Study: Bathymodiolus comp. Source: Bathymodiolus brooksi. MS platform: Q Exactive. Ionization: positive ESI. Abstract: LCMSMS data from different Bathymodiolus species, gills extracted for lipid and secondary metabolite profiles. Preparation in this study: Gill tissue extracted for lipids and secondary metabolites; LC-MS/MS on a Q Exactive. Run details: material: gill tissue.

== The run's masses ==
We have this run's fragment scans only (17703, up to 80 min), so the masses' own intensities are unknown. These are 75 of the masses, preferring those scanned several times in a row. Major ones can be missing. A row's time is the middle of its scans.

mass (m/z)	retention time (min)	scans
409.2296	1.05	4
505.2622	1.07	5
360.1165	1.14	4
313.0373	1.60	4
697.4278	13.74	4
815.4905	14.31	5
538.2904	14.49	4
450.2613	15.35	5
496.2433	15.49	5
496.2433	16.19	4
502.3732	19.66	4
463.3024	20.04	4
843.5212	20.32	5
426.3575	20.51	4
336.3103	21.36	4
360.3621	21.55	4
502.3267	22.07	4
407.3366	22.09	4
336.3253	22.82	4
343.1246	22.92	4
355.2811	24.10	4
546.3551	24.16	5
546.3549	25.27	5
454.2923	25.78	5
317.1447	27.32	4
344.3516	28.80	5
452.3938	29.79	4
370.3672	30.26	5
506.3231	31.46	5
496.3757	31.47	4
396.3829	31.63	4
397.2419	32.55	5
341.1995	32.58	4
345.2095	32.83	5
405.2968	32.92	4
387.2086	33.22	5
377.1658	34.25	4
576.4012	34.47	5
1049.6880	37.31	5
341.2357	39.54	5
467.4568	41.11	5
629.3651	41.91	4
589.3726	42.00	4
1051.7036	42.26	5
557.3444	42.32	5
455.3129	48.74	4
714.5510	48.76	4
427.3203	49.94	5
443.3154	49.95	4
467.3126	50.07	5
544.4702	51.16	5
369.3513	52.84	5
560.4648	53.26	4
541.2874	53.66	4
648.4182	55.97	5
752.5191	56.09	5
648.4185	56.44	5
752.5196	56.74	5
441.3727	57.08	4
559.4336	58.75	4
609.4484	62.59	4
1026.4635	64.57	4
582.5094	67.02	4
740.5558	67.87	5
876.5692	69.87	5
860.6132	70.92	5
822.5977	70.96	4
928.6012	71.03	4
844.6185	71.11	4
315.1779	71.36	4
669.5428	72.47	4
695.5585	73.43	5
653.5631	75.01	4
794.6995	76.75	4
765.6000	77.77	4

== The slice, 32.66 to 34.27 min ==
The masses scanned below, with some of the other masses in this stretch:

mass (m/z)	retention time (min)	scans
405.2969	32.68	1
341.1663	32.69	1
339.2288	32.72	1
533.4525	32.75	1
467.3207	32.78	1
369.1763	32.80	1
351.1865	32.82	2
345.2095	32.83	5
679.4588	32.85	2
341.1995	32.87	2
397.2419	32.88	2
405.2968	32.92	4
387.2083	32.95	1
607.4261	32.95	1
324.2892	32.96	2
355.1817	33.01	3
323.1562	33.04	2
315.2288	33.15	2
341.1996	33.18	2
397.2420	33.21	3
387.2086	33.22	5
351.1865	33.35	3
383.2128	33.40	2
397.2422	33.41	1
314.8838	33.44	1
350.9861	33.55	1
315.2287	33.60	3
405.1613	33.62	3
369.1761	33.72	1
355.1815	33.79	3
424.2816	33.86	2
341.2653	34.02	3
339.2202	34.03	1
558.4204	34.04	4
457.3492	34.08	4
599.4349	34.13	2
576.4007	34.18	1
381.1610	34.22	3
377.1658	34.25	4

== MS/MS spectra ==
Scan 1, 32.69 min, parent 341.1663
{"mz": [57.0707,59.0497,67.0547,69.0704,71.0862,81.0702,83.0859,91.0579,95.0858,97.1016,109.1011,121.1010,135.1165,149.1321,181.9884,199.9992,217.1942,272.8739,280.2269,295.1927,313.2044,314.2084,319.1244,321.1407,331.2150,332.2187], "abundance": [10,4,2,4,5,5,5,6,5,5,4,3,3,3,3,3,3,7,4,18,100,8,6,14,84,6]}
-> Small ions: 95.0858 C7H11+, 71.0862 C5H11+.

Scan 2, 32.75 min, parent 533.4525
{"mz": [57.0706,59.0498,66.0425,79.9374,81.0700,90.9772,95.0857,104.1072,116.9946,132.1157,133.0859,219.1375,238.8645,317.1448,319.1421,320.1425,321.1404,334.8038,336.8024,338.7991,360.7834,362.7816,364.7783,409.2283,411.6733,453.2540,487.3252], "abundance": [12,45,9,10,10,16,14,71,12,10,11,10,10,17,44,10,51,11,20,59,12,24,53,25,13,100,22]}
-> Small ions: 133.0859 C6H13O3+, 104.1072 C5H14NO+, 95.0857 C7H11+, 81.0700 C6H9+, 59.0498 C3H7O+. Commonly read as 104.1072 (choline), though other structures fit.

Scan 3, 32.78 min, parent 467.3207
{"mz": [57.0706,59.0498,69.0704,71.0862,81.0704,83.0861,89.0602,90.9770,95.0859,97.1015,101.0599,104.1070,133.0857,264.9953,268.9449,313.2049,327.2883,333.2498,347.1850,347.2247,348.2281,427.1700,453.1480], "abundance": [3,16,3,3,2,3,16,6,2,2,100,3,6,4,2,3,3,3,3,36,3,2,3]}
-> Assigned product ions: 101.0599 C5H9O2+, 59.0498 C3H7O+. Tentative composition C23H47O9+.

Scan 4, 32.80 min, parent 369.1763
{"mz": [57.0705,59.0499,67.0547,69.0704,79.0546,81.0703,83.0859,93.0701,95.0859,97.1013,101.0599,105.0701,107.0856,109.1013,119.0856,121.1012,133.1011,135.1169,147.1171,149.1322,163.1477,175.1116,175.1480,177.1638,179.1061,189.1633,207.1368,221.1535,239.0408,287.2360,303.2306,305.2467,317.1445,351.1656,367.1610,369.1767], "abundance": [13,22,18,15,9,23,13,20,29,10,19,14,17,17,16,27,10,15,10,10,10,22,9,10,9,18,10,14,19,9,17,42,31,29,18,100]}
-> Small ions: 121.1012 C9H13+, 95.0859 C7H11+, 93.0701 C7H9+, 81.0703 C6H9+, 59.0499 C3H7O+.

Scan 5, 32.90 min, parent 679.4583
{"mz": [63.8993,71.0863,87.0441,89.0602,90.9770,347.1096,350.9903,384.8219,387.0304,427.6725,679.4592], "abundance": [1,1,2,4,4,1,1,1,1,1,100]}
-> Tentative composition C33H68NaO12+. Another ion of the same compound would help confirm this.

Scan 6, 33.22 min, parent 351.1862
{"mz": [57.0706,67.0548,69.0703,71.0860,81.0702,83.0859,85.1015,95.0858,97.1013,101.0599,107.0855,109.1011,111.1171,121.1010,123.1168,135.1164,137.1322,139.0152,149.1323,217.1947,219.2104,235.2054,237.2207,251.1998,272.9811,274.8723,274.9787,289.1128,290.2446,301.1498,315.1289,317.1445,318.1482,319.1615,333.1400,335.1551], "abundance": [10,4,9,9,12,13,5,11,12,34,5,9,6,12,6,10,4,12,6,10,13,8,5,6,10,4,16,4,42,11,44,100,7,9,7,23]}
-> Small ions: 121.1010 C9H13+, 101.0599 C5H9O2+, 97.1013 C7H13+, 83.0859 C6H11+, 81.0702 C6H9+.

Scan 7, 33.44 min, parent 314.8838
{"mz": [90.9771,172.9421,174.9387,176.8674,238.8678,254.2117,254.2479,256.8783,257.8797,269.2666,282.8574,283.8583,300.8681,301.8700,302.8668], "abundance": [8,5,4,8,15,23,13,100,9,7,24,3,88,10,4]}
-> Reads as inorganic or metal-containing ion.

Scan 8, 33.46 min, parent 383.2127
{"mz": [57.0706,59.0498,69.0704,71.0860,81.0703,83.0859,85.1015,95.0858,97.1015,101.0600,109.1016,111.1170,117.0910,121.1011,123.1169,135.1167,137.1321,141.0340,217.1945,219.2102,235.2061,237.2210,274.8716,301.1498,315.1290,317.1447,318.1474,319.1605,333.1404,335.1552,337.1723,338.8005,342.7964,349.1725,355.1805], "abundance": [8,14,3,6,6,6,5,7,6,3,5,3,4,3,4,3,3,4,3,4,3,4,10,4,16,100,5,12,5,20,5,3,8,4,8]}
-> Small ions: 95.0858 C7H11+, 83.0859 C6H11+, 81.0703 C6H9+, 59.0498 C3H7O+, 57.0706 C4H9+.

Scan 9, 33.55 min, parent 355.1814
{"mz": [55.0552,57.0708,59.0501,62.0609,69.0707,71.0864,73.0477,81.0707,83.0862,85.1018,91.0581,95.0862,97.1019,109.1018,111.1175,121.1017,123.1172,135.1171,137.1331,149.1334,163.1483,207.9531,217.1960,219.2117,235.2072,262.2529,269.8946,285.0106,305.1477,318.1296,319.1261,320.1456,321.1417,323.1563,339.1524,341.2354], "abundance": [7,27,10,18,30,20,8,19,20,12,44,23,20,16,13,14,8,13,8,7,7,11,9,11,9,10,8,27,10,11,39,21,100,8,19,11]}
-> Mass differences fit H2O + NH3 to 320.1456. Small ions: 121.1017 C9H13+, 109.1018 C8H13+, 97.1019 C7H13+, 95.0862 C7H11+, 83.0862 C6H11+.

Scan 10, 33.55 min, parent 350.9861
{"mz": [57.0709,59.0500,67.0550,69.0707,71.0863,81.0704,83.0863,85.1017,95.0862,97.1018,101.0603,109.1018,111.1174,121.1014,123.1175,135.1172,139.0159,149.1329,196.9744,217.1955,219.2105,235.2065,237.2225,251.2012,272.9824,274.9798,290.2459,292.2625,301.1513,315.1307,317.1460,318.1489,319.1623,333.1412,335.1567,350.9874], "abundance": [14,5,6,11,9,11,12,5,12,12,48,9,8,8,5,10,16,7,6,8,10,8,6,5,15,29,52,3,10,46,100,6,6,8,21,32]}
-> Tentative composition C9H18Cl3NaO4P+. The selected precursor is its M+2 isotope peak.

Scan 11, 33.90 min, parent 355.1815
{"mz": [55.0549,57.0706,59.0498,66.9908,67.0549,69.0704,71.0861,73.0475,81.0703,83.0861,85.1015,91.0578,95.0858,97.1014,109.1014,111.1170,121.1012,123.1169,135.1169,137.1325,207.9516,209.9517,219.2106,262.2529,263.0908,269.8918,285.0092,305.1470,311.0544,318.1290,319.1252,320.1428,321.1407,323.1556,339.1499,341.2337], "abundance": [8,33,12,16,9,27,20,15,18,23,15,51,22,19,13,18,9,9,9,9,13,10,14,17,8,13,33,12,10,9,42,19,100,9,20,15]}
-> Small ions: 97.1014 C7H13+, 95.0858 C7H11+, 83.0861 C6H11+, 71.0861 C5H11+, 69.0704 C5H9+.

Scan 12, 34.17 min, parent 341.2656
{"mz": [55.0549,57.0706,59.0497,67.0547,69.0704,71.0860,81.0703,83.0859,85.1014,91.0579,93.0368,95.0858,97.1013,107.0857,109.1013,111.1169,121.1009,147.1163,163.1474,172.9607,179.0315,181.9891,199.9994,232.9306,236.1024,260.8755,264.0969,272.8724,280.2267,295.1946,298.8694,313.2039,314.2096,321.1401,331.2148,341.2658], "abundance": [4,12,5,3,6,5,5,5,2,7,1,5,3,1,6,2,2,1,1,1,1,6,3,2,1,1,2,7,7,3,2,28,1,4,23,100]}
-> Small ions: 109.1013 C8H13+, 95.0858 C7H11+, 81.0703 C6H9+, 69.0704 C5H9+, 57.0706 C4H9+.

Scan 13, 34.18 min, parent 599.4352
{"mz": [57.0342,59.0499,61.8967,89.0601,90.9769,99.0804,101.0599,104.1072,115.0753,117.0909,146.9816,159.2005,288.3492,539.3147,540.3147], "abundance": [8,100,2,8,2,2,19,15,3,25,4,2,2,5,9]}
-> Tentatively CC(O)COC(C)COC(C)COC(C)COC(C)COCC(C)OCC(C)OCC(C)OCC(C)OCC(C)O or a related isomer (C30H62O11, [M+H]+). Likely class: Organooxygen compounds.

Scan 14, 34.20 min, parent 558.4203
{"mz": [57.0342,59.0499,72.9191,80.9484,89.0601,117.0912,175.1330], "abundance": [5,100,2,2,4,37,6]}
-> Fragments: 175.1330 C9H19O3+, 117.0912 C6H13O2+, 59.0499 C3H7O+, 57.0342 C3H5O+. Tentatively PPG (9), CC(O)COC(C)COC(C)COC(C)COC(C)COC(C)COC(C)COC(C)COC(C)CO (C27H56O10, [M+NH4]+). Likely class: Organooxygen compounds.
Candidates for C27H56O10 [M+NH4]+, with the chance of each: PPG (9), CC(O)COC(C)COC(C)COC(C)COC(C)COC(C)COC(C)COC(C)COC(C)CO, p=0.59; something else, p=0.41

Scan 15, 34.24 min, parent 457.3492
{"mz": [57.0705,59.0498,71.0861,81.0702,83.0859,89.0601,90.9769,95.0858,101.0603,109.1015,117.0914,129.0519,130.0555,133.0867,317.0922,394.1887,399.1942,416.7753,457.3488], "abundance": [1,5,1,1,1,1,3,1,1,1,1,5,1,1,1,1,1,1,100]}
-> Small ions: 95.0858 C7H11+, 89.0601 C4H9O2+, 81.0702 C6H9+, 59.0498 C3H7O+, 57.0705 C4H9+. Commonly read as 89.0601 (polyethylene glycol unit), though other structures fit.

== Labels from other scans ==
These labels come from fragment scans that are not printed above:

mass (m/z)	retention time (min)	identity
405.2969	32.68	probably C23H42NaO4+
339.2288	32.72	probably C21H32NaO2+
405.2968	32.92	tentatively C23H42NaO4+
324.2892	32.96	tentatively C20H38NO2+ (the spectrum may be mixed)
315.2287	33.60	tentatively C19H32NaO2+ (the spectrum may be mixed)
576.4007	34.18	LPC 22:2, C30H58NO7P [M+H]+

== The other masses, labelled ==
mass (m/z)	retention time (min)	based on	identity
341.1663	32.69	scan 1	unassigned
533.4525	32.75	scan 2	unassigned
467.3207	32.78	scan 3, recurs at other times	tentatively C23H47O9+ (perhaps background, or a peak's tail)
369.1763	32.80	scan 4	unassigned
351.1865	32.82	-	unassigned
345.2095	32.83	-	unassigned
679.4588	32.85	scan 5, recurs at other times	tentatively C33H68NaO12+ (perhaps background, or a peak's tail)
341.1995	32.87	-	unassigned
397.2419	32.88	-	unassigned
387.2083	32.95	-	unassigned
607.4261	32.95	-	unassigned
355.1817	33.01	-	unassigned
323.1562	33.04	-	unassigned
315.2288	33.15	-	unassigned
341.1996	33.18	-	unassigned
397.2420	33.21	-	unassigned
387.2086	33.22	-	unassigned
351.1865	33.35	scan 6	unassigned
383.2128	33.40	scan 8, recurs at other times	unassigned (perhaps background, or a peak's tail)
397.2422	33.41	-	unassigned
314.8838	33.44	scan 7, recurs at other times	probably an inorganic or metal-containing ion (perhaps background, or a peak's tail)
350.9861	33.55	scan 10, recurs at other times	perhaps an isotope peak of C9H18Cl3NaO4P+ (perhaps background, or a peak's tail)
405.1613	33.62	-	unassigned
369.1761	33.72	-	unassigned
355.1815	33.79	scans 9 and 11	unassigned
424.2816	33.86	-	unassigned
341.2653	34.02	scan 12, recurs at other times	unassigned (perhaps background, or a peak's tail)
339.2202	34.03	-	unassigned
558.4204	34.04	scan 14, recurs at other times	tentatively PPG (9), C27H56O10 [M+NH4]+, usually a lab contaminant (perhaps background, or a peak's tail)
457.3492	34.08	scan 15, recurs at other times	unassigned (perhaps background, or a peak's tail)
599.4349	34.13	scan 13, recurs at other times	tentatively CC(O)COC(C)COC(C)COC(C)COC(C)COCC(C)OCC(C)OCC(C)OCC(C)OCC(C)O or an isomer, C30H62O11 [M+H]+, usually a lab contaminant (perhaps background, or a peak's tail)
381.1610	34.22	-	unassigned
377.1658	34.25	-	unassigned